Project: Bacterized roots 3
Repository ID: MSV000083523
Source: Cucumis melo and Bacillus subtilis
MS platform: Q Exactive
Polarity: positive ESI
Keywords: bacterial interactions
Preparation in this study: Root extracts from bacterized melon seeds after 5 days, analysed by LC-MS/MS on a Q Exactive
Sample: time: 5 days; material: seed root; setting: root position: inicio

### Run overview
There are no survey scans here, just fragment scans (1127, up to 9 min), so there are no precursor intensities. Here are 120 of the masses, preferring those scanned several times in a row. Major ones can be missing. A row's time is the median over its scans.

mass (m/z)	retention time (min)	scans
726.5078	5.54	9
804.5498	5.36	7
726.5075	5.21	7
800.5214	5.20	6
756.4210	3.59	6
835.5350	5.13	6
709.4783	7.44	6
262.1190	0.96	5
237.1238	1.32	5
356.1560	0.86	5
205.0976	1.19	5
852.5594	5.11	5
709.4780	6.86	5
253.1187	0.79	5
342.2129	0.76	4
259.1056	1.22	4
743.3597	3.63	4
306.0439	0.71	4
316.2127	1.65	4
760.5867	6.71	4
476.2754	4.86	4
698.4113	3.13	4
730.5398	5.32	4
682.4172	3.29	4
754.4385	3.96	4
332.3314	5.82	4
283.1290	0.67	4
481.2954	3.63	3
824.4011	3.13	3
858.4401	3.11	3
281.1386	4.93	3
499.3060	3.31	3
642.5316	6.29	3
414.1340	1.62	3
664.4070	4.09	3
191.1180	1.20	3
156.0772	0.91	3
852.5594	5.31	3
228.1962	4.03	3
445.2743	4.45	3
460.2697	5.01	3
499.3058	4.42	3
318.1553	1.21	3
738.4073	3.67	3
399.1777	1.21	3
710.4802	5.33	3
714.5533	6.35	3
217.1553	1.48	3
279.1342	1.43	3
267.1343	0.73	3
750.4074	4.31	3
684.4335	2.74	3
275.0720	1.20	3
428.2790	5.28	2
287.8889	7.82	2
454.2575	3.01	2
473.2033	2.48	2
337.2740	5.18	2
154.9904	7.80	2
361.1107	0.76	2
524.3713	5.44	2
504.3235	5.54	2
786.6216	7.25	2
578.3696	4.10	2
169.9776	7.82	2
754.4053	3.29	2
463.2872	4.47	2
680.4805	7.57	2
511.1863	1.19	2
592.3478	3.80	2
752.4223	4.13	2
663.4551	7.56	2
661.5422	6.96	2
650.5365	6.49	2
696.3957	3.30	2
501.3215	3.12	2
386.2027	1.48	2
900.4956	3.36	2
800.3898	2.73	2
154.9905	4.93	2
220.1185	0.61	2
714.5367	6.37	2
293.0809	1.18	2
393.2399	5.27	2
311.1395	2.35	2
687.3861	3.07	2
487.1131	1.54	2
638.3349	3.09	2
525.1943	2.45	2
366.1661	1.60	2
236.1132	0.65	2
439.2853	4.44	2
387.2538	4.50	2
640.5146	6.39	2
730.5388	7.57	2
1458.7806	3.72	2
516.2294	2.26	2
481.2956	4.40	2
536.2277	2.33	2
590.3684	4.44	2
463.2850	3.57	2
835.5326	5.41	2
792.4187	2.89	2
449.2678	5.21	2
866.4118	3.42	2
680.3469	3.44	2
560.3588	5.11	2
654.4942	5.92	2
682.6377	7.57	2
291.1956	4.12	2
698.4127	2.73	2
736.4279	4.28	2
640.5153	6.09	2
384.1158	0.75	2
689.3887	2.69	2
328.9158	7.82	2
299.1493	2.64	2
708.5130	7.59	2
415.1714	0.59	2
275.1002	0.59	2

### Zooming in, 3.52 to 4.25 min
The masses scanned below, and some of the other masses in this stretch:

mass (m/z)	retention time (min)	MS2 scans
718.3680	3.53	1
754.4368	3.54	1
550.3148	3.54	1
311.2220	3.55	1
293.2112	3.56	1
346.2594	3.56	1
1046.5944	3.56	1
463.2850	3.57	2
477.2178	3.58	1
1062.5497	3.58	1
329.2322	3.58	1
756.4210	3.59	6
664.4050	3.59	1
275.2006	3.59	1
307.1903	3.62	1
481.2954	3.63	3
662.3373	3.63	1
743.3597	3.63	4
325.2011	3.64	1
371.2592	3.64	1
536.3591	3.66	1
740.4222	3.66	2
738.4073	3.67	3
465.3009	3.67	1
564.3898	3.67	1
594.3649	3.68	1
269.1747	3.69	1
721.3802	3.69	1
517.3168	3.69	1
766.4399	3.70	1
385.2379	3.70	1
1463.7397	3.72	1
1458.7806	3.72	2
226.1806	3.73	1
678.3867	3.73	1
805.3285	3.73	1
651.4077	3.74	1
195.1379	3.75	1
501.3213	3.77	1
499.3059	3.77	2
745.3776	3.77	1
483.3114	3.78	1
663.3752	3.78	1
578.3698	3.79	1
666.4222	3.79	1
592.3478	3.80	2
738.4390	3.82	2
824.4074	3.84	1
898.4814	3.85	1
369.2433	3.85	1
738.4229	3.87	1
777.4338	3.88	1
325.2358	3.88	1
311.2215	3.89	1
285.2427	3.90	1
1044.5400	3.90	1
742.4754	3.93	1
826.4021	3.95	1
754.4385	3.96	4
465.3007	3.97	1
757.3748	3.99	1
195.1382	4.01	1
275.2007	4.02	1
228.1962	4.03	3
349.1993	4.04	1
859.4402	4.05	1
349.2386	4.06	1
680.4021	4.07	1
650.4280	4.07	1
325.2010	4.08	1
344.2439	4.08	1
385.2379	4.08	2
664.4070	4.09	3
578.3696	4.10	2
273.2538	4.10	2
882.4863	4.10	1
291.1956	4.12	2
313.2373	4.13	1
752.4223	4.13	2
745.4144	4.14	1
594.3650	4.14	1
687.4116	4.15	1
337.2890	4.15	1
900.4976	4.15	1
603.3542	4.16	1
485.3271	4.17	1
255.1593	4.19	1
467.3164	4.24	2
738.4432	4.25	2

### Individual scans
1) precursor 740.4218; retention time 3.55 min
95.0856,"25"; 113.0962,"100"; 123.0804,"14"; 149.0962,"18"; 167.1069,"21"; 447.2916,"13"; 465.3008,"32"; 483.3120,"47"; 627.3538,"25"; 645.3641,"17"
[M+NH4]+ of C38H58O13; probably Arvenin II, CC(=O)OC(C)(C)CCC(=O)C(C)(O)C1C(O)CC2(C)C3CC=C4C(CC(OC5OC(CO)C(O)C(O)C5O)C(=O)C4(C)C)C3(C)C(=O)CC12C or a near isomer. Likely class: Steroids and steroid derivatives.
Candidates for C38H58O13 [M+NH4]+, with the chance of each:
  Arvenin II, CC(=O)OC(C)(C)CCC(=O)C(C)(O)C1C(O)CC2(C)C3CC=C4C(CC(OC5OC(CO)C(O)C(O)C5O)C(=O)C4(C)C)C3(C)C(=O)CC12C (0.13)
  other (0.87)
Assigned peaks:
  645.3641: C36H53O10+
  627.3538: C36H51O9+
  483.3120: C30H43O5+
  167.1069: C10H15O2+
  149.0962: C10H13O+
  123.0804: C8H11O+
  113.0962: C7H13O+
  95.0856: C7H11+

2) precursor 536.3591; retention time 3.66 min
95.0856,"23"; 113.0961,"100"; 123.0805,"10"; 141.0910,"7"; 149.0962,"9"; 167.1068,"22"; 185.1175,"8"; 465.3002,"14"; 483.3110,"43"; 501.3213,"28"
Tentatively Cucurbitacin R, CC(C)(O)CCC(=O)C(C)(O)C1C(O)CC2(C)C3CC=C4C(CC(O)C(=O)C4(C)C)C3(C)C(=O)CC12C (C30H46O7, [M+NH4]+).
Candidates for C30H46O7 [M+NH4]+, with the chance of each:
  Cucurbitacin R, CC(C)(O)CCC(=O)C(C)(O)C1C(O)CC2(C)C3CC=C4C(CC(O)C(=O)C4(C)C)C3(C)C(=O)CC12C (0.55)
  other (0.45)
Assigned peaks:
  501.3213: C30H45O6+ loss of H2O + NH3
  483.3110: C30H43O5+ loss of 2 H2O + NH3
  465.3002: C30H41O4+
  185.1175: C10H17O3+
  167.1068: C10H15O2+
  149.0962: C10H13O+
  141.0910: C8H13O2+
  123.0805: C8H11O+
  113.0961: C7H13O+
  95.0856: C7H11+

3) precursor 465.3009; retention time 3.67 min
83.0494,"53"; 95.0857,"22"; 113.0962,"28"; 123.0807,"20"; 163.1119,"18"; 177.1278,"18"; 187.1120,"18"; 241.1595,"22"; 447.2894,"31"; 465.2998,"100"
Tentatively CC(C)C=CC(=O)C(C)(O)C1C(O)CC2(C)C3CC=C4C(CC(O)C(=O)C4(C)C)C3(C)C(=O)CC12C or a related isomer (C30H44O6, [M+H-2H2O]+). Likely class: Steroids and steroid derivatives.
Assigned peaks:
  465.2998: C30H41O4+ precursor
  447.2894: C30H39O3+ loss of H2O
  241.1595: C17H21O+
  187.1120: C13H15O+
  177.1278: C12H17O+
  163.1119: C11H15O+
  123.0807: C8H11O+
  113.0962: C7H13O+
  95.0857: C7H11+
  83.0494: C5H7O+

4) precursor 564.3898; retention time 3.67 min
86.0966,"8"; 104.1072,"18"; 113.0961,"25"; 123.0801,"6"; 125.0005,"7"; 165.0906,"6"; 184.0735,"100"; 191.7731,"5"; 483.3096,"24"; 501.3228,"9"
Formula candidates: C32H54NO7+ 0.82. If C32H54NO7+: assigned ions: 501.3228 C30H45O6+, 483.3096 C30H43O5+, 165.0906 C10H13O2+, 123.0801 C8H11O+, 113.0961 C7H13O+, 104.1072 C5H14NO+, 86.0966 C5H12N+.

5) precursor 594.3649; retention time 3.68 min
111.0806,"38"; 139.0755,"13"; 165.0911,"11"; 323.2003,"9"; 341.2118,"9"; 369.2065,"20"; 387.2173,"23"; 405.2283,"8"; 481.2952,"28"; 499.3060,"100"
Tentatively CC(=O)OC(C)(C)C=CC(=O)C(C)(O)C1C(O)CC2(C)C3C(O)C=C4C(CC(O)C(O)C4(C)C)C3(C)C(=O)CC12C or a related isomer (C32H48O9, [M+NH4]+). Likely class: Steroids and steroid derivatives.
Candidates for C32H48O9 [M+NH4]+, with the chance of each:
  CC(=O)OC(C)(C)C=CC(=O)C(C)(O)C1C(O)CC2(C)C3C(O)C=C4C(CC(O)C(O)C4(C)C)C3(C)C(=O)CC12C (0.34)
  CC(=O)OC1C(C(C)(O)C(=O)C=CC(C)(C)O)C2(C)CC(=O)C3(C)C4CC(O)C(O)C(C)(C)C4=CCC3C2(C)C1O (0.05)
  CC(=O)OC(C)(C)C=CC(=O)C(C)(O)C1C(O)CC2(C)C3CC=C(C(C)C)C(CC(=O)CO)C3(CO)C(=O)CC12C (0.04)
  CC(=O)OC1C(O)C(C(C)(O)C(=O)C=CC(C)(C)O)C2(C)CC(=O)C3(C)C4CC(O)C(O)C(C)(C)C4=CCC3C12C (0.04)
  other (0.53)
Assigned peaks:
  499.3060: C30H43O6+
  481.2952: C30H41O5+
  405.2283: C23H33O6+
  387.2173: C23H31O5+
  341.2118: C22H29O3+
  323.2003: C22H27O2+
  165.0911: C10H13O2+
  139.0755: C8H11O2+
  111.0806: C7H11O+

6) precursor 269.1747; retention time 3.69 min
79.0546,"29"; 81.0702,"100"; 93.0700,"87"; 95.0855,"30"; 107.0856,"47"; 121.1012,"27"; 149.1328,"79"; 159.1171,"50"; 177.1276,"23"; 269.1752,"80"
Composition C15H25O4+; not identified further.
Assigned peaks:
  269.1752: C15H25O4+ precursor
  177.1276: C12H17O+ loss of C3H8O3
  159.1171: C12H15+
  149.1328: C11H17+
  121.1012: C9H13+
  107.0856: C8H11+
  95.0855: C7H11+
  93.0700: C7H9+
  81.0702: C6H9+
  79.0546: C6H7+

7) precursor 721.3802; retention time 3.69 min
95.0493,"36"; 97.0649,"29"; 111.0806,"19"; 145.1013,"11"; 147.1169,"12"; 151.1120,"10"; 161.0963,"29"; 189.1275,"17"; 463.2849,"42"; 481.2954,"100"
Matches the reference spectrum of Cucurbitacin B 2-O-beta-D-glucoside. Formula C38H56O13, ion [M+H]+, structure CC(=O)OC(C)(C)C=CC(=O)C(C)(O)C1C(O)CC2(C)C3CC=C4C(CC(OC5OC(CO)C(O)C(O)C5O)C(=O)C4(C)C)C3(C)C(=O)CC12C. Regioisomers cannot be ruled out by MS2.
Assigned peaks:
  481.2954: C30H41O5+
  463.2849: C30H39O4+
  189.1275: C13H17O+
  161.0963: C11H13O+
  151.1120: C10H15O+
  147.1169: C11H15+
  145.1013: C11H13+
  111.0806: C7H11O+
  97.0649: C6H9O+
  95.0493: C6H7O+

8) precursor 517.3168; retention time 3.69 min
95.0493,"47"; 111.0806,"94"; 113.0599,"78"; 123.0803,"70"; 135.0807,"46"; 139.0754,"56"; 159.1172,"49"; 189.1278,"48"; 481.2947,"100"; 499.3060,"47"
Likely formula C30H44O7 ([M+H]+, ion C30H45O7+). Likely class: Steroids and steroid derivatives.
Candidates for C30H44O7 [M+H]+, with the chance of each:
  Cucurbitacin D, CC(C)(O)C=CC(=O)C(C)(O)C1C(O)CC2(C)C3CC=C4C(CC(O)C(=O)C4(C)C)C3(C)C(=O)CC12C (0.14)
  other (0.86)
Assigned peaks:
  499.3060: C30H43O6+ loss of H2O
  481.2947: C30H41O5+ loss of 2 H2O
  189.1278: C13H17O+
  159.1172: C12H15+
  139.0754: C8H11O2+
  135.0807: C9H11O+
  123.0803: C8H11O+
  113.0599: C6H9O2+
  111.0806: C7H11O+
  95.0493: C6H7O+

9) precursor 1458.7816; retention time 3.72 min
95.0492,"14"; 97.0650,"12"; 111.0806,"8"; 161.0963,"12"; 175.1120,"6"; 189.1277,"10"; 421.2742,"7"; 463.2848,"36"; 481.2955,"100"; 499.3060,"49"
Elutes with scan 7, and the two masses fit one molecule, C38H56O13, as [M+H]+ there and [2M+NH4]+ here. Tentatively Cucurbitacin B 2-O-beta-D-glucoside, CC(=O)OC(C)(C)C=CC(=O)C(C)(O)C1C(O)CC2(C)C3CC=C4C(CC(OC5OC(CO)C(O)C(O)C5O)C(=O)C4(C)C)C3(C)C(=O)CC12C or a related isomer (C38H56O13, [2M+NH4]+). Another ion of the same compound would help confirm this.
Assigned peaks:
  499.3060: C30H43O6+
  481.2955: C30H41O5+
  463.2848: C30H39O4+
  421.2742: C28H37O3+
  189.1277: C13H17O+
  175.1120: C12H15O+
  161.0963: C11H13O+
  111.0806: C7H11O+
  97.0650: C6H9O+
  95.0492: C6H7O+

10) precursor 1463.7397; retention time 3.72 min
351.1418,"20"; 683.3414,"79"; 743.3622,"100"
Elutes with scan 7, and together they fit one molecule, C38H56O13, as [M+H]+ there and [2M+Na]+ here. So this ion is probably C76H112NaO26+.

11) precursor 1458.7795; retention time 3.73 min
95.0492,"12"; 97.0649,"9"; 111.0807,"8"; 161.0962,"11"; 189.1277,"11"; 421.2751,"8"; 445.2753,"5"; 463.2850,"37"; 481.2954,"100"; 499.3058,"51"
Appears at about the same time as scan 7, and together they fit one molecule, C38H56O13, as [M+H]+ there and [2M+NH4]+ here. Tentatively Cucurbitacin B 2-O-beta-D-glucoside, CC(=O)OC(C)(C)C=CC(=O)C(C)(O)C1C(O)CC2(C)C3CC=C4C(CC(OC5OC(CO)C(O)C(O)C5O)C(=O)C4(C)C)C3(C)C(=O)CC12C or a related isomer (C38H56O13, [2M+NH4]+). Likely class: Steroids and steroid derivatives. Another ion of the same compound would help confirm this.
Assigned peaks:
  499.3058: C30H43O6+
  481.2954: C30H41O5+
  463.2850: C30H39O4+
  445.2753: C30H37O3+
  421.2751: C28H37O3+
  189.1277: C13H17O+
  161.0962: C11H13O+
  111.0807: C7H11O+
  97.0649: C6H9O+
  95.0492: C6H7O+

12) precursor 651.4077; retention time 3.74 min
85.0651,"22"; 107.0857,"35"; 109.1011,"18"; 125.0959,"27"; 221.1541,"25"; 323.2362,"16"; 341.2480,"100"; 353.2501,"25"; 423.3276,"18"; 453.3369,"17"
Likely formula C36H58O10 ([M+H]+, ion C36H59O10+).
Assigned peaks:
  453.3369: C30H45O3+
  423.3276: C29H43O2+
  341.2480: C23H33O2+
  323.2362: C23H31O+
  221.1541: C14H21O2+
  125.0959: C8H13O+
  109.1011: C8H13+
  107.0857: C8H11+
  85.0651: C5H9O+

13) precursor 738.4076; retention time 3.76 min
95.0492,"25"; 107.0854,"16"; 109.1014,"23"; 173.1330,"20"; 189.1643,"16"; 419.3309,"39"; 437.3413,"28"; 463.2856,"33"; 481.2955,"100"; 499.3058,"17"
Appears at about the same time as scan 7, and together they fit one molecule, C38H56O13, as [M+H]+ there and [M+NH4]+ here. Tentatively Cucurbitacin B 2-O-beta-D-glucoside, CC(=O)OC(C)(C)C=CC(=O)C(C)(O)C1C(O)CC2(C)C3CC=C4C(CC(OC5OC(CO)C(O)C(O)C5O)C(=O)C4(C)C)C3(C)C(=O)CC12C or a related isomer (C38H56O13, [M+NH4]+). Likely class: Steroids and steroid derivatives.
Assigned peaks:
  499.3058: C30H43O6+
  481.2955: C30H41O5+
  437.3413: C30H45O2+
  419.3309: C30H43O+
  189.1643: C14H21+
  173.1330: C13H17+
  109.1014: C8H13+
  107.0854: C8H11+
  95.0492: C6H7O+

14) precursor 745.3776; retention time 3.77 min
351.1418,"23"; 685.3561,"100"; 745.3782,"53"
[M+Na]+ of C38H58O13; probably Arvenin II, CC(=O)OC(C)(C)CCC(=O)C(C)(O)C1C(O)CC2(C)C3CC=C4C(CC(OC5OC(CO)C(O)C(O)C5O)C(=O)C4(C)C)C3(C)C(=O)CC12C or a near isomer.
Candidates for C38H58O13 [M+Na]+, with the chance of each:
  Arvenin II, CC(=O)OC(C)(C)CCC(=O)C(C)(O)C1C(O)CC2(C)C3CC=C4C(CC(OC5OC(CO)C(O)C(O)C5O)C(=O)C4(C)C)C3(C)C(=O)CC12C (0.45)
  other (0.55)
Assigned peaks:
  745.3782: C38H58NaO13+ precursor
  685.3561: C36H54NaO11+ loss of C2H4O2
  351.1418: C16H24NaO7+

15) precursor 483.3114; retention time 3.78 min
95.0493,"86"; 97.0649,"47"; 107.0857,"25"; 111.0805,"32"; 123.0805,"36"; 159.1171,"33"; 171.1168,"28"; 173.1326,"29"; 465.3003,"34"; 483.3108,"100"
Composition C30H43O5+; not identified further.
Assigned peaks:
  483.3108: C30H43O5+ precursor
  465.3003: C30H41O4+ loss of H2O
  173.1326: C13H17+
  171.1168: C13H15+
  159.1171: C12H15+
  123.0805: C8H11O+
  111.0805: C7H11O+
  107.0857: C8H11+
  97.0649: C6H9O+
  95.0493: C6H7O+

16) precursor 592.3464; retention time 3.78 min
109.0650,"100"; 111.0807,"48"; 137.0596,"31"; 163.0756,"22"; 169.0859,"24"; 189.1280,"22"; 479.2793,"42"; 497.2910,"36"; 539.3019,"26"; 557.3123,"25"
Likely formula C32H46O9 ([M+NH4]+, ion C32H50NO9+). Likely class: Steroids and steroid derivatives.
Assigned peaks:
  557.3123: C32H45O8+ loss of H2O + NH3
  539.3019: C32H43O7+ loss of 2 H2O + NH3
  497.2910: C30H41O6+
  479.2793: C30H39O5+
  189.1280: C13H17O+
  169.0859: C9H13O3+
  163.0756: C10H11O2+
  137.0596: C8H9O2+
  111.0807: C7H11O+
  109.0650: C7H9O+

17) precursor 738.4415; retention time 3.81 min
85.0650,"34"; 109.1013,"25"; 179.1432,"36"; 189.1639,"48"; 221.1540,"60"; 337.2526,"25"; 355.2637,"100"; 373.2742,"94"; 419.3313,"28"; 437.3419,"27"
Small ions: 109.1013 C8H13+, 85.0650 C5H9O+. Formula candidates: C39H64NO12+ 0.18.

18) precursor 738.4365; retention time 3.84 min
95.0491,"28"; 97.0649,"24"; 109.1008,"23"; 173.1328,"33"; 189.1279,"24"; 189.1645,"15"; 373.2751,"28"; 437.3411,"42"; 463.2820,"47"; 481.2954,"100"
Small ions: 173.1328 C13H17+, 109.1008 C8H13+, 97.0649 C6H9O+, 95.0491 C6H7O+. Formula candidates: C39H65NO10P+ 0.15.

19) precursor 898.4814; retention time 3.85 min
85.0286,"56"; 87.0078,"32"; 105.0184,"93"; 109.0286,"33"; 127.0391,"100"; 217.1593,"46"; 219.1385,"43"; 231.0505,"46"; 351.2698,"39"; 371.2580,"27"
Likely formula C45H68O17 ([M+NH4]+, ion C45H72NO17+).
Assigned peaks:
  371.2580: C24H35O3+
  351.2698: C25H35O+
  231.0505: C9H11O7+
  219.1385: C14H19O2+
  217.1593: C15H21O+
  127.0391: C6H7O3+
  109.0286: C6H5O2+
  105.0184: C3H5O4+
  87.0078: C3H3O3+
  85.0286: C4H5O2+

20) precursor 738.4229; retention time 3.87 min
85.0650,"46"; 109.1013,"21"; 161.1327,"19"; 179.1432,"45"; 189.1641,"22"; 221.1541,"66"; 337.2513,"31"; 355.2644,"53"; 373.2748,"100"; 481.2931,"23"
Small ions: 161.1327 C12H17+, 109.1013 C8H13+, 85.0650 C5H9O+.

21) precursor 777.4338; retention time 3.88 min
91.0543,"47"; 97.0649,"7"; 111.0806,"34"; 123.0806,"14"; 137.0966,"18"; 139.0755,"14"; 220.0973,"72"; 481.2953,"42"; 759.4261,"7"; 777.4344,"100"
Small ions: 137.0966 C9H13O+, 123.0806 C8H11O+, 111.0806 C7H11O+, 97.0649 C6H9O+, 91.0543 C7H7+.

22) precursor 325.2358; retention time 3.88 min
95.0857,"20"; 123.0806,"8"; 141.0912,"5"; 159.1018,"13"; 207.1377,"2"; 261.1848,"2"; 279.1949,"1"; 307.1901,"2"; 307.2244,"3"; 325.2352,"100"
Neutral losses: H2O to 307.2244. Small ions: 159.1018 C8H15O3+, 141.0912 C8H13O2+, 123.0806 C8H11O+, 95.0857 C7H11+. Formula candidates: C17H34NaO4+ 0.24.

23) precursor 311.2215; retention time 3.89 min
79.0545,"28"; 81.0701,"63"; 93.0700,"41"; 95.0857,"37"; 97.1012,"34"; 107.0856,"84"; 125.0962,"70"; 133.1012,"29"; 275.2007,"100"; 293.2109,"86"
Composition C18H31O4+; not identified further. Likely class: Fatty Acyls.
Assigned peaks:
  293.2109: C18H29O3+ loss of H2O
  275.2007: C18H27O2+ loss of 2 H2O
  133.1012: C10H13+
  125.0962: C8H13O+
  107.0856: C8H11+
  97.1012: C7H13+
  95.0857: C7H11+
  93.0700: C7H9+
  81.0701: C6H9+
  79.0545: C6H7+

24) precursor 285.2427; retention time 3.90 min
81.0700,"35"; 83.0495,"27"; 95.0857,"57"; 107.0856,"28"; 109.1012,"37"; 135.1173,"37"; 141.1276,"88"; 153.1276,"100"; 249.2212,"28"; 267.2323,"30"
Composition C17H33O3+; not identified further.
Assigned peaks:
  267.2323: C17H31O2+ loss of H2O
  249.2212: C17H29O+ loss of 2 H2O
  153.1276: C10H17O+
  141.1276: C9H17O+
  135.1173: C10H15+
  109.1012: C8H13+
  107.0856: C8H11+
  95.0857: C7H11+
  83.0495: C5H7O+
  81.0700: C6H9+

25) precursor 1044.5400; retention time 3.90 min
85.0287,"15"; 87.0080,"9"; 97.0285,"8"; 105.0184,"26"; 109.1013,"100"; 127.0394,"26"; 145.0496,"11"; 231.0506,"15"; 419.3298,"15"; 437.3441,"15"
Likely formula C51H78O21 ([M+NH4]+, ion C51H82NO21+).
Assigned peaks:
  419.3298: C30H43O+
  231.0506: C9H11O7+
  145.0496: C6H9O4+
  127.0394: C6H7O3+
  109.1013: C8H13+
  105.0184: C3H5O4+
  97.0285: C5H5O2+
  87.0080: C3H3O3+
  85.0287: C4H5O2+

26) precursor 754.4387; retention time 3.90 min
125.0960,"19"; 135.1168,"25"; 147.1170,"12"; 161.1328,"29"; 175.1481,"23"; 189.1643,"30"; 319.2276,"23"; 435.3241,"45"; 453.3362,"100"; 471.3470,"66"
Ion formula probably C39H64NO13+.
Assigned peaks:
  471.3470: C30H47O4+
  453.3362: C30H45O3+
  319.2276: C20H31O3+
  189.1643: C14H21+
  175.1481: C13H19+
  161.1328: C12H17+
  147.1170: C11H15+
  135.1168: C10H15+
  125.0960: C8H13O+

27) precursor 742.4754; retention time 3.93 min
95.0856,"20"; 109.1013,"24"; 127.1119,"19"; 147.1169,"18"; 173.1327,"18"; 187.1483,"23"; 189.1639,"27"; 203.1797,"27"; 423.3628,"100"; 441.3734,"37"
Likely formula C39H64O12 ([M+NH4]+, ion C39H68NO12+).
Assigned peaks:
  441.3734: C30H49O2+
  423.3628: C30H47O+
  203.1797: C15H23+
  189.1639: C14H21+
  187.1483: C14H19+
  173.1327: C13H17+
  147.1169: C11H15+
  127.1119: C8H15O+
  109.1013: C8H13+
  95.0856: C7H11+

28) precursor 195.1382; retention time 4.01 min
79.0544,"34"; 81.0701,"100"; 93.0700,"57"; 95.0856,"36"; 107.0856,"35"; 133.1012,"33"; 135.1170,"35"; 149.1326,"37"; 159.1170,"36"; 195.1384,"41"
Composition C12H19O2+; not identified further.
Assigned peaks:
  195.1384: C12H19O2+ precursor
  159.1170: C12H15+ loss of 2 H2O
  149.1326: C11H17+ loss of CH2O2
  135.1170: C10H15+ loss of C2H4O2
  133.1012: C10H13+ loss of C2H6O2
  107.0856: C8H11+ loss of C4H8O2
  95.0856: C7H11+
  93.0700: C7H9+
  81.0701: C6H9+
  79.0544: C6H7+

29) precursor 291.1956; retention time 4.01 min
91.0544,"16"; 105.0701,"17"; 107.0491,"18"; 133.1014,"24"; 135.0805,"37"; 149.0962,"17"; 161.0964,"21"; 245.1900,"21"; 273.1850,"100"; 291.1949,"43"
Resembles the [M+H-H2O]+ spectrum of Prostaglandin A1 (CCCCCC(O)C=CC1C=CC(=O)C1CCCCCCC(=O)O, m/z 319.2268); the precursor differs by -C2H4. That gives C18H27O3+. The scaffold is a hypothesis.
Assigned peaks:
  291.1949: C18H27O3+ precursor
  273.1850: C18H25O2+ loss of H2O
  245.1900: C17H25O+ loss of CH2O2
  161.0964: C11H13O+
  135.0805: C9H11O+
  133.1014: C10H13+
  107.0491: C7H7O+
  105.0701: C8H9+
  91.0544: C7H7+

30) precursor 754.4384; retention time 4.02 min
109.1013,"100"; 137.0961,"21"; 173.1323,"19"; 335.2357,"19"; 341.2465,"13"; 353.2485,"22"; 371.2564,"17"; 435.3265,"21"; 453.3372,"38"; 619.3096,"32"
Likely formula C39H60O13 ([M+NH4]+, ion C39H64NO13+).
Assigned peaks:
  453.3372: C30H45O3+
  435.3265: C30H43O2+
  353.2485: C24H33O2+
  341.2465: C23H33O2+
  173.1323: C13H17+
  137.0961: C9H13O+
  109.1013: C8H13+

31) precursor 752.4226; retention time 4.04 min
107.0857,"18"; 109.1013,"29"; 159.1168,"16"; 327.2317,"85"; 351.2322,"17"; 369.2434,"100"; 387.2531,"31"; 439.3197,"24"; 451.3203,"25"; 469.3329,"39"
Likely formula C39H58O13 ([M+NH4]+, ion C39H62NO13+). A better scan would help confirm this.
Assigned peaks:
  469.3329: C30H45O4+
  451.3203: C30H43O3+
  439.3197: C29H43O3+
  387.2531: C24H35O4+
  369.2434: C24H33O3+
  351.2322: C24H31O2+
  327.2317: C22H31O2+
  159.1168: C12H15+
  109.1013: C8H13+
  107.0857: C8H11+

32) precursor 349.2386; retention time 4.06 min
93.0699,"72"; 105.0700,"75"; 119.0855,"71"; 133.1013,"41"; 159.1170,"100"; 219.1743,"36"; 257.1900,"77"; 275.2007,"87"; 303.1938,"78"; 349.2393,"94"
Ion formula probably C21H33O4+. A better scan would help confirm this.
Assigned peaks:
  349.2393: C21H33O4+ precursor
  275.2007: C18H27O2+ loss of C3H6O2
  257.1900: C18H25O+ loss of C3H8O3
  219.1743: C15H23O+
  159.1170: C12H15+
  133.1013: C10H13+
  119.0855: C9H11+
  105.0700: C8H9+
  93.0699: C7H9+

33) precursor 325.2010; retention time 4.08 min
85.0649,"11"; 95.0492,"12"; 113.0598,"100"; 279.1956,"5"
Ion formula probably C18H29O5+.
Assigned peaks:
  279.1956: C17H27O3+ loss of CH2O2
  113.0598: C6H9O2+
  95.0492: C6H7O+
  85.0649: C5H9O+

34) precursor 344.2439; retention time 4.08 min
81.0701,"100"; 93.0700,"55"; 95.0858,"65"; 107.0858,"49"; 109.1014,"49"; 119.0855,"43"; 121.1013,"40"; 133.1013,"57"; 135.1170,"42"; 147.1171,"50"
Likely formula C18H30O5 ([M+NH4]+, ion C18H34NO5+).
Assigned peaks:
  147.1171: C11H15+
  135.1170: C10H15+
  133.1013: C10H13+
  121.1013: C9H13+
  119.0855: C9H11+
  109.1014: C8H13+
  107.0858: C8H11+
  95.0858: C7H11+
  93.0700: C7H9+
  81.0701: C6H9+

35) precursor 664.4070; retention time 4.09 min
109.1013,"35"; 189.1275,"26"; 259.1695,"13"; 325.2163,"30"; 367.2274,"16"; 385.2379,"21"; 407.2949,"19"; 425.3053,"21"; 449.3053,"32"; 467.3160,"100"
Likely formula C36H54O10 ([M+NH4]+, ion C36H58NO10+). Likely class: Steroids and steroid derivatives.
Candidates for C36H54O10 [M+NH4]+, with the chance of each:
  CC(C)=CC1CC(C)(O)C2C(CC3(C)C4CC=C5C(CC(OC6OC(CO)C(O)C(O)C6O)C(=O)C5(C)C)C4(C)C(=O)CC23C)O1 (in silico) (0.12)
  other (0.88)
Assigned peaks:
  467.3160: C30H43O4+
  425.3053: C28H41O3+
  407.2949: C28H39O2+
  385.2379: C24H33O4+
  367.2274: C24H31O3+
  325.2163: C22H29O2+
  259.1695: C17H23O2+
  189.1275: C13H17O+
  109.1013: C8H13+

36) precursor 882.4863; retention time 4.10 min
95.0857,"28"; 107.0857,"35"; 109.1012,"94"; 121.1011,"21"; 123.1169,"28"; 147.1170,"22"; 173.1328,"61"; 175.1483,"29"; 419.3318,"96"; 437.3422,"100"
Likely formula C45H68O16 ([M+NH4]+, ion C45H72NO16+). Likely class: Steroids and steroid derivatives.
Assigned peaks:
  437.3422: C30H45O2+
  419.3318: C30H43O+
  175.1483: C13H19+
  173.1328: C13H17+
  147.1170: C11H15+
  123.1169: C9H15+
  121.1011: C9H13+
  109.1012: C8H13+
  107.0857: C8H11+
  95.0857: C7H11+

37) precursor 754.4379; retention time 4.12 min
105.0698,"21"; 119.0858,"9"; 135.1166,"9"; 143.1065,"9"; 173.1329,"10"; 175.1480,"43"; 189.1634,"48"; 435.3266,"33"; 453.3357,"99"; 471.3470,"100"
Ion formula probably C39H64NO13+.
Assigned peaks:
  471.3470: C30H47O4+
  453.3357: C30H45O3+
  435.3266: C30H43O2+
  189.1634: C14H21+
  175.1480: C13H19+
  173.1329: C13H17+
  143.1065: C8H15O2+
  135.1166: C10H15+
  119.0858: C9H11+
  105.0698: C8H9+

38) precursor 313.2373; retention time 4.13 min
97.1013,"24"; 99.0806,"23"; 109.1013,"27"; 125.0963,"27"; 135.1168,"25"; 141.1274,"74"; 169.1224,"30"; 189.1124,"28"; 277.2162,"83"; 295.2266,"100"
Level 3: related to FA 18:2;O, with +O (+15.9949 Da). Ion C18H33O4+, neutral C18H32O4. The formula is firmer than the structure.
Assigned peaks:
  295.2266: C18H31O3+ loss of H2O
  277.2162: C18H29O2+ loss of 2 H2O
  169.1224: C10H17O2+
  135.1168: C10H15+
  125.0963: C8H13O+
  109.1013: C8H13+
  99.0806: C6H11O+
  97.1013: C7H13+

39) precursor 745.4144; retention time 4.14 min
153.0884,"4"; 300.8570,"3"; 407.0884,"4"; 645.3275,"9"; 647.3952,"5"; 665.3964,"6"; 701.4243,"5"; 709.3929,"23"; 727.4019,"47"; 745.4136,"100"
Likely formula C39H62O12 ([M+Na]+, ion C39H62NaO12+).
Assigned peaks:
  745.4136: C39H62NaO12+ precursor
  727.4019: C39H60NaO11+ loss of H2O
  701.4243: C38H62NaO10+ loss of CO2
  645.3275: C33H50NaO11+
  153.0884: C7H14NaO2+

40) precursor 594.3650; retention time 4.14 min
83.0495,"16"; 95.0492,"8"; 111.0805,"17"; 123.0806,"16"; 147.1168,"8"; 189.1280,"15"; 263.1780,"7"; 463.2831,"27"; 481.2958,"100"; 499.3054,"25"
Tentatively CC(=O)OC(C)(C)C=CC(=O)C(C)(O)C1C(O)CC2(C)C3C(O)C=C4C(CC(O)C(O)C4(C)C)C3(C)C(=O)CC12C or a related isomer (C32H48O9, [M+NH4]+).
Candidates for C32H48O9 [M+NH4]+, with the chance of each:
  CC(=O)OC(C)(C)C=CC(=O)C(C)(O)C1C(O)CC2(C)C3C(O)C=C4C(CC(O)C(O)C4(C)C)C3(C)C(=O)CC12C (0.28)
  CC(=O)OC1C(C(C)(O)C(=O)C=CC(C)(C)O)C2(C)CC(=O)C3(C)C4CC(O)C(O)C(C)(C)C4=CCC3C2(C)C1O (0.04)
  other (0.68)
Assigned peaks:
  499.3054: C30H43O6+
  481.2958: C30H41O5+
  463.2831: C30H39O4+
  189.1280: C13H17O+
  147.1168: C11H15+
  123.0806: C8H11O+
  111.0805: C7H11O+
  95.0492: C6H7O+
  83.0495: C5H7O+

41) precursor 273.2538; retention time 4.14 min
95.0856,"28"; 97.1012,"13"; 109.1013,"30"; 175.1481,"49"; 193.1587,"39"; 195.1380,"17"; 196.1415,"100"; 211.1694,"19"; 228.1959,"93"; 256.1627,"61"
Neutral losses: C2H7N to 228.1959. Small ions: 109.1013 C8H13+, 97.1012 C7H13+, 95.0856 C7H11+.

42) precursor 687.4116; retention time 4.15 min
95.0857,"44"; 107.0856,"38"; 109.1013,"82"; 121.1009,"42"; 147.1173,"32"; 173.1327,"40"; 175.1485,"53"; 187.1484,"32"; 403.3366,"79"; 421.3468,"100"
Composition C39H59O10+; not identified further.
Assigned peaks:
  421.3468: C30H45O+
  403.3366: C30H43+
  187.1484: C14H19+
  175.1485: C13H19+
  173.1327: C13H17+
  147.1173: C11H15+
  121.1009: C9H13+
  109.1013: C8H13+
  107.0856: C8H11+
  95.0857: C7H11+

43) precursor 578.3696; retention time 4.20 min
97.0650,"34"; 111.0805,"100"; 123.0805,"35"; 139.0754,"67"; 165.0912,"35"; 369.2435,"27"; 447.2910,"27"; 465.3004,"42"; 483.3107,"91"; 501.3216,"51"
Likely formula C32H48O8 ([M+NH4]+, ion C32H52NO8+). Likely class: Steroids and steroid derivatives.
Candidates for C32H48O8 [M+NH4]+, with the chance of each:
  Cucurbitacin c, CC(=O)OC(C)(C)C=CC(=O)C(C)(O)C1C(O)CC2(C)C3CC=C4C(CCC(O)C4(C)C)C3(CO)C(=O)CC12C (0.27)
  Cucurbitacin q1, CC(=O)OC(C)(C)C=CC(=O)C(C)(O)C1C(O)CC2(C)C3CC=C4C(CC(O)C(O)C4(C)C)C3(C)C(=O)CC12C (0.25)
  CC(=O)OC(C)(C)C=CC(=O)C(C)(O)C1C(O)CC2(C)C3CC=C(C(C)C)C(CC(=O)CO)C3(C)C(=O)CC12C (0.03)
  other (0.45)
Assigned peaks:
  501.3216: C30H45O6+ loss of C2H7NO2
  483.3107: C30H43O5+
  465.3004: C30H41O4+
  447.2910: C30H39O3+
  369.2435: C24H33O3+
  165.0912: C10H13O2+
  139.0754: C8H11O2+
  123.0805: C8H11O+
  111.0805: C7H11O+
  97.0650: C6H9O+

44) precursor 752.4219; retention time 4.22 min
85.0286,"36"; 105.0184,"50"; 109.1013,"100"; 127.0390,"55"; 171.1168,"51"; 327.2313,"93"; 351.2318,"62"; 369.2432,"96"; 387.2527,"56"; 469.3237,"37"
Composition C39H62NO13+; not identified further.
Assigned peaks:
  387.2527: C24H35O4+
  369.2432: C24H33O3+
  351.2318: C24H31O2+
  327.2313: C22H31O2+
  171.1168: C13H15+
  127.0390: C6H7O3+
  109.1013: C8H13+
  105.0184: C3H5O4+
  85.0286: C4H5O2+

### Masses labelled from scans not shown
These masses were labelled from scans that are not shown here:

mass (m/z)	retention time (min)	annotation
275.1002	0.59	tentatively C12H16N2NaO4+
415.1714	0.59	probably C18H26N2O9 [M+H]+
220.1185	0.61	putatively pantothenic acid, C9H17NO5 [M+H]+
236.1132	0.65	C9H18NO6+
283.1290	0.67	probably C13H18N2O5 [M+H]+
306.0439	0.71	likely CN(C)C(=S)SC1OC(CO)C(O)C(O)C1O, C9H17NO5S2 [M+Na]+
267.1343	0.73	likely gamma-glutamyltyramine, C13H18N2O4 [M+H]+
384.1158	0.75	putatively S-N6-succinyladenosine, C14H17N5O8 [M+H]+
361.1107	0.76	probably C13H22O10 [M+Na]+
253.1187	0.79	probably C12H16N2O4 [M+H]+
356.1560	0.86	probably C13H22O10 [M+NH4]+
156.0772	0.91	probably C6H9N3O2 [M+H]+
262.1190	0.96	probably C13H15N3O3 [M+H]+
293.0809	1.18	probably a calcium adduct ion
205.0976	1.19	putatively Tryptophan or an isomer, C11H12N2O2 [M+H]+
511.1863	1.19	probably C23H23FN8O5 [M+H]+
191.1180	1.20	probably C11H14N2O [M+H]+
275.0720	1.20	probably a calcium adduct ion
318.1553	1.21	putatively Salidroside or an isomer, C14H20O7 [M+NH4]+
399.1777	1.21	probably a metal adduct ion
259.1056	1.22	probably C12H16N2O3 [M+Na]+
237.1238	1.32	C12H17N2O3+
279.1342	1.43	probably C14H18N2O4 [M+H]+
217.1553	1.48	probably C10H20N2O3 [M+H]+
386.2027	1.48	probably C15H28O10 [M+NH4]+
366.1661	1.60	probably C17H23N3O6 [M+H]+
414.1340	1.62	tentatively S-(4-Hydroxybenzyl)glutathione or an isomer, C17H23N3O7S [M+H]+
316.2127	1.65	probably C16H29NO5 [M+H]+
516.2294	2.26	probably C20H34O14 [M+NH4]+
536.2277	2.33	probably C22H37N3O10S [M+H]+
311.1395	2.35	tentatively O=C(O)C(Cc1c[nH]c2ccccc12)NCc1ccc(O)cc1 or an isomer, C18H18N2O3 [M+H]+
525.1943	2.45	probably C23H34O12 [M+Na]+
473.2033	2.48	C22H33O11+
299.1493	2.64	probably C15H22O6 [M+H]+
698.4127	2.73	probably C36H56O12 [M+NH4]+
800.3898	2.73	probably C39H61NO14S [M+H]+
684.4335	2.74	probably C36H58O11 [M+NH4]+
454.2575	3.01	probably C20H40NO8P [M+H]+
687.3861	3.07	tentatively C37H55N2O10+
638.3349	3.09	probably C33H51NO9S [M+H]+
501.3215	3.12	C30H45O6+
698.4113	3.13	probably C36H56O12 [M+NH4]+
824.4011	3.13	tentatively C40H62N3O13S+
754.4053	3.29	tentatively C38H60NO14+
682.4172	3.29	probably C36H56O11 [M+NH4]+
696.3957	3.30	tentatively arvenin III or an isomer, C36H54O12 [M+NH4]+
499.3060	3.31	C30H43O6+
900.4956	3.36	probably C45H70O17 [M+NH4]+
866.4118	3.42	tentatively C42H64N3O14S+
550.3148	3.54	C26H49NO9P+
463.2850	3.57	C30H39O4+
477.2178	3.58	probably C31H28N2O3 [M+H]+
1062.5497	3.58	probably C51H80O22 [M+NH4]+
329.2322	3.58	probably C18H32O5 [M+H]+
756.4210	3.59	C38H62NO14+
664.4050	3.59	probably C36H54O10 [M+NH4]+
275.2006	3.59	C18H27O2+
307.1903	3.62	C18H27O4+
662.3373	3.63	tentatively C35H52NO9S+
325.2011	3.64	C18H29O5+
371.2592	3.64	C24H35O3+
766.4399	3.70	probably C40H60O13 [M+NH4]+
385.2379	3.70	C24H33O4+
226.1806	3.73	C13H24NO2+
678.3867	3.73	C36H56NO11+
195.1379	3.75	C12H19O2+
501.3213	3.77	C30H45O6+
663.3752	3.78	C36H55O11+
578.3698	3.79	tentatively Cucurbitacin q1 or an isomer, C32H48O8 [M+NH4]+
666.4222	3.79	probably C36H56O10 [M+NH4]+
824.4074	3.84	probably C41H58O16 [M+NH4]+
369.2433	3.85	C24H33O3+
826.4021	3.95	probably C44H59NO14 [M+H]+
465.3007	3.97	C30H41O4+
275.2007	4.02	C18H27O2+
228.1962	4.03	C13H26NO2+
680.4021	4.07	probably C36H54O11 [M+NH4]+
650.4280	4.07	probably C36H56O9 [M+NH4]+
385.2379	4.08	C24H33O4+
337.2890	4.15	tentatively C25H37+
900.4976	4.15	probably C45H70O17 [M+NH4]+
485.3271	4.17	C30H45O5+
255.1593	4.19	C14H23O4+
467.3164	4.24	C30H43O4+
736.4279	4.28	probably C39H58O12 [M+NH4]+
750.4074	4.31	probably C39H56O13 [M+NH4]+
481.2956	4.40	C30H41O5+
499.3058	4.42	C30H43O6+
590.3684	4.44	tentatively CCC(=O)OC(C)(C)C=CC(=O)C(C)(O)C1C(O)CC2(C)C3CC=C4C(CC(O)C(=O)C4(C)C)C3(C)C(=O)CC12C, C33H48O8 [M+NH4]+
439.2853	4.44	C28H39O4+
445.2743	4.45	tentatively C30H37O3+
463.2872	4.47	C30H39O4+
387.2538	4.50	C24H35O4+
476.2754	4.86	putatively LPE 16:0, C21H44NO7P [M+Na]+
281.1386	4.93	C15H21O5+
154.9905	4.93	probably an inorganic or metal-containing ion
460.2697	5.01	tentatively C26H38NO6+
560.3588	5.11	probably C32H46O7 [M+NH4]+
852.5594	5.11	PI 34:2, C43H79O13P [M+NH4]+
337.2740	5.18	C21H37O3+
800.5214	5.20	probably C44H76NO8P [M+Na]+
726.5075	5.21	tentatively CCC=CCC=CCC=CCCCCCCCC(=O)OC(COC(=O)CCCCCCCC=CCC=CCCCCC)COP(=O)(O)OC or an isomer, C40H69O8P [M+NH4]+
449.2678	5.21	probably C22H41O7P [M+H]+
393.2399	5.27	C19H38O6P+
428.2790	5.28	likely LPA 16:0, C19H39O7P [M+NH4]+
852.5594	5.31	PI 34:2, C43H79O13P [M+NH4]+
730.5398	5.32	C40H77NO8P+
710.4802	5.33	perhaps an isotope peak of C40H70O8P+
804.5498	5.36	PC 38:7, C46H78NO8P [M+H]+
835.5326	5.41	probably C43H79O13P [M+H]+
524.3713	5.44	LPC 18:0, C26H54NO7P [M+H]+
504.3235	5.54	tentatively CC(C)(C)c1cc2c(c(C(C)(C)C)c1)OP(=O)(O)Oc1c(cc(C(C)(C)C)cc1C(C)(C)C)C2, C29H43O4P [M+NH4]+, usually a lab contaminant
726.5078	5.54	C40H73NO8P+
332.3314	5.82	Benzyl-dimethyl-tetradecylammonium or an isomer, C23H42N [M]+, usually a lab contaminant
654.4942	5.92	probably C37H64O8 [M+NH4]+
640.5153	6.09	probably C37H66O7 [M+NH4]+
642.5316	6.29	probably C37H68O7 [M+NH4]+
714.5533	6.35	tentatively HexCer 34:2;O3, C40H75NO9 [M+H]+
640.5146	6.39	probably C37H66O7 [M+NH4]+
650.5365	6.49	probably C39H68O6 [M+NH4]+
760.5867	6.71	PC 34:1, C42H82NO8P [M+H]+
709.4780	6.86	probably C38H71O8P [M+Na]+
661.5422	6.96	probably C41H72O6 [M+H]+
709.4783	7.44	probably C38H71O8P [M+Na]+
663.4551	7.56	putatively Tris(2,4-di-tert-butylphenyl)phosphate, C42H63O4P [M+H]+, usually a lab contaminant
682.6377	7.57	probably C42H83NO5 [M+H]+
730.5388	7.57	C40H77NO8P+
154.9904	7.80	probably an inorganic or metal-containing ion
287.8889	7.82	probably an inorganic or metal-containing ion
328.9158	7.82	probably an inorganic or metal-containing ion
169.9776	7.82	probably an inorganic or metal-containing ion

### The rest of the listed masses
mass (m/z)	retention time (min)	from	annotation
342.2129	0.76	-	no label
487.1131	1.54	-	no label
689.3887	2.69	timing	probably [M+Na]+ of the molecule that gives 684.4335 (C36H58O11)
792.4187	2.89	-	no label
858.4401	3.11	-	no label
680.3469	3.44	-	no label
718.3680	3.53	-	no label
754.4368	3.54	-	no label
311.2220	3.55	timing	probably [M+H-H2O]+ of the molecule that gives 329.2322 (C18H32O5)
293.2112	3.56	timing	probably [M+H-2H2O]+ of the molecule that gives 329.2322 (C18H32O5)
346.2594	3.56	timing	probably [M+NH4]+ of the molecule that gives 329.2322 (C18H32O5)
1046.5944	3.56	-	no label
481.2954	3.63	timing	probably [M+H-2H2O]+ of the molecule that gives 517.3168 (C30H44O7)
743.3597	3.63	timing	probably [M+Na]+ of the molecule that gives 721.3802 (putatively Cucurbitacin B 2-O-beta-D-glucoside or an isomer)
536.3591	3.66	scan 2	tentatively Cucurbitacin R, C30H46O7 [M+NH4]+
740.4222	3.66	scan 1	likely Arvenin II or an isomer, C38H58O13 [M+NH4]+
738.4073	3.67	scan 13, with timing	probably [M+NH4]+ of the molecule that gives 721.3802 (putatively Cucurbitacin B 2-O-beta-D-glucoside or an isomer)
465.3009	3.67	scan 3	tentatively CC(C)C=CC(=O)C(C)(O)C1C(O)CC2(C)C3CC=C4C(CC(O)C(=O)C4(C)C)C3(C)C(=O)CC12C or an isomer, C30H44O6 [M+H-2H2O]+
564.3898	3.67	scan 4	no label
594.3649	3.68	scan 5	tentatively CC(=O)OC(C)(C)C=CC(=O)C(C)(O)C1C(O)CC2(C)C3C(O)C=C4C(CC(O)C(O)C4(C)C)C3(C)C(=O)CC12C or an isomer, C32H48O9 [M+NH4]+
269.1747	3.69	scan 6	C15H25O4+
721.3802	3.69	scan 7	putatively Cucurbitacin B 2-O-beta-D-glucoside or an isomer, C38H56O13 [M+H]+
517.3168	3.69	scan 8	probably C30H44O7 [M+H]+
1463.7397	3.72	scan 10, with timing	probably [2M+Na]+ of the molecule that gives 721.3802 (putatively Cucurbitacin B 2-O-beta-D-glucoside or an isomer)
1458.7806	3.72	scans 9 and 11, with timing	probably [2M+NH4]+ of the molecule that gives 721.3802 (putatively Cucurbitacin B 2-O-beta-D-glucoside or an isomer)
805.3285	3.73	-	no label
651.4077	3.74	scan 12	probably C36H58O10 [M+H]+
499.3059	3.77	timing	probably [M+H-H2O]+ of the molecule that gives 517.3168 (C30H44O7)
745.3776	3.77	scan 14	likely Arvenin II or an isomer, C38H58O13 [M+Na]+
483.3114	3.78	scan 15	C30H43O5+
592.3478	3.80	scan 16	probably C32H46O9 [M+NH4]+
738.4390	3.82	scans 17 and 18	no label
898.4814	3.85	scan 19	probably C45H68O17 [M+NH4]+
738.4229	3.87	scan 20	no label
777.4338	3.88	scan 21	no label
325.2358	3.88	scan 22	no label
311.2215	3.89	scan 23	C18H31O4+
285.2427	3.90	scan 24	C17H33O3+
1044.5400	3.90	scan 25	probably C51H78O21 [M+NH4]+
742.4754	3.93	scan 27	probably C39H64O12 [M+NH4]+
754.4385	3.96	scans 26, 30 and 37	probably C39H60O13 [M+NH4]+
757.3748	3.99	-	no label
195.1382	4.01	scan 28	C12H19O2+
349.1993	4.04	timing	probably [M+Na]+ of the molecule that gives 344.2439 (C18H30O5)
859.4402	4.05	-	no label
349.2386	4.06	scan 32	tentatively C21H33O4+
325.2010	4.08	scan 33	tentatively C18H29O5+
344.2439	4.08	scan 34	probably C18H30O5 [M+NH4]+
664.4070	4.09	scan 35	probably C36H54O10 [M+NH4]+
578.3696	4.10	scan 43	probably C32H48O8 [M+NH4]+
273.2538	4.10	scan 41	no label
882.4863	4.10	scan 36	probably C45H68O16 [M+NH4]+
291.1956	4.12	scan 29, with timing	probably [M+H-2H2O]+ of the molecule that gives 344.2439 (C18H30O5)
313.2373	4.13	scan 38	C18H33O4+
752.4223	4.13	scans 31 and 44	probably C39H58O13 [M+NH4]+
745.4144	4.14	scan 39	probably C39H62O12 [M+Na]+
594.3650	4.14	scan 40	tentatively CC(=O)OC(C)(C)C=CC(=O)C(C)(O)C1C(O)CC2(C)C3C(O)C=C4C(CC(O)C(O)C4(C)C)C3(C)C(=O)CC12C or an isomer, C32H48O9 [M+NH4]+
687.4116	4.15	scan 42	C39H59O10+
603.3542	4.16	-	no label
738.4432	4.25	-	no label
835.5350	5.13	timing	probably [M+H]+ of the molecule that gives 852.5594 (PI 34:2)
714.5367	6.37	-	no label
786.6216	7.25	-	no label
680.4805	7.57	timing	probably [M+NH4]+ of the molecule that gives 663.4551 (putatively Tris(2,4-di-tert-butylphenyl)phosphate), usually a lab contaminant
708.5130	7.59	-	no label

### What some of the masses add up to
- At 2.74 min, 2 masses probably come from one molecule, C36H58O11: 684.4335 [M+NH4]+ and 689.3887 [M+Na]+.
- At 3.58 min, 4 masses probably come from one molecule, C18H32O5: 329.2322 [M+H]+, 346.2594 [M+NH4]+, 311.2220 [M+H-H2O]+ and 293.2112 [M+H-2H2O]+.
- At 3.69 min, 5 masses probably come from one molecule, putatively Cucurbitacin B 2-O-beta-D-glucoside or an isomer (C38H56O13): 721.3802 [M+H]+, 743.3597 [M+Na]+, 738.4073 [M+NH4]+, 1463.7397 [2M+Na]+ and 1458.7806 [2M+NH4]+.
- At 3.69 min, 3 masses probably come from one molecule, C30H44O7: 517.3168 [M+H]+, 499.3059 [M+H-H2O]+ and 481.2954 [M+H-2H2O]+.
- At 4.08 min, 3 masses probably come from one molecule, C18H30O5: 344.2439 [M+NH4]+, 349.1993 [M+Na]+ and 291.1956 [M+H-2H2O]+.
- At 5.11 min, 2 masses probably come from one molecule, PI 34:2 (C43H79O13P): 852.5594 [M+NH4]+ and 835.5350 [M+H]+.
- At 7.56 min, 2 masses probably come from one molecule, putatively Tris(2,4-di-tert-butylphenyl)phosphate (C42H63O4P), usually a lab contaminant: 663.4551 [M+H]+ and 680.4805 [M+NH4]+.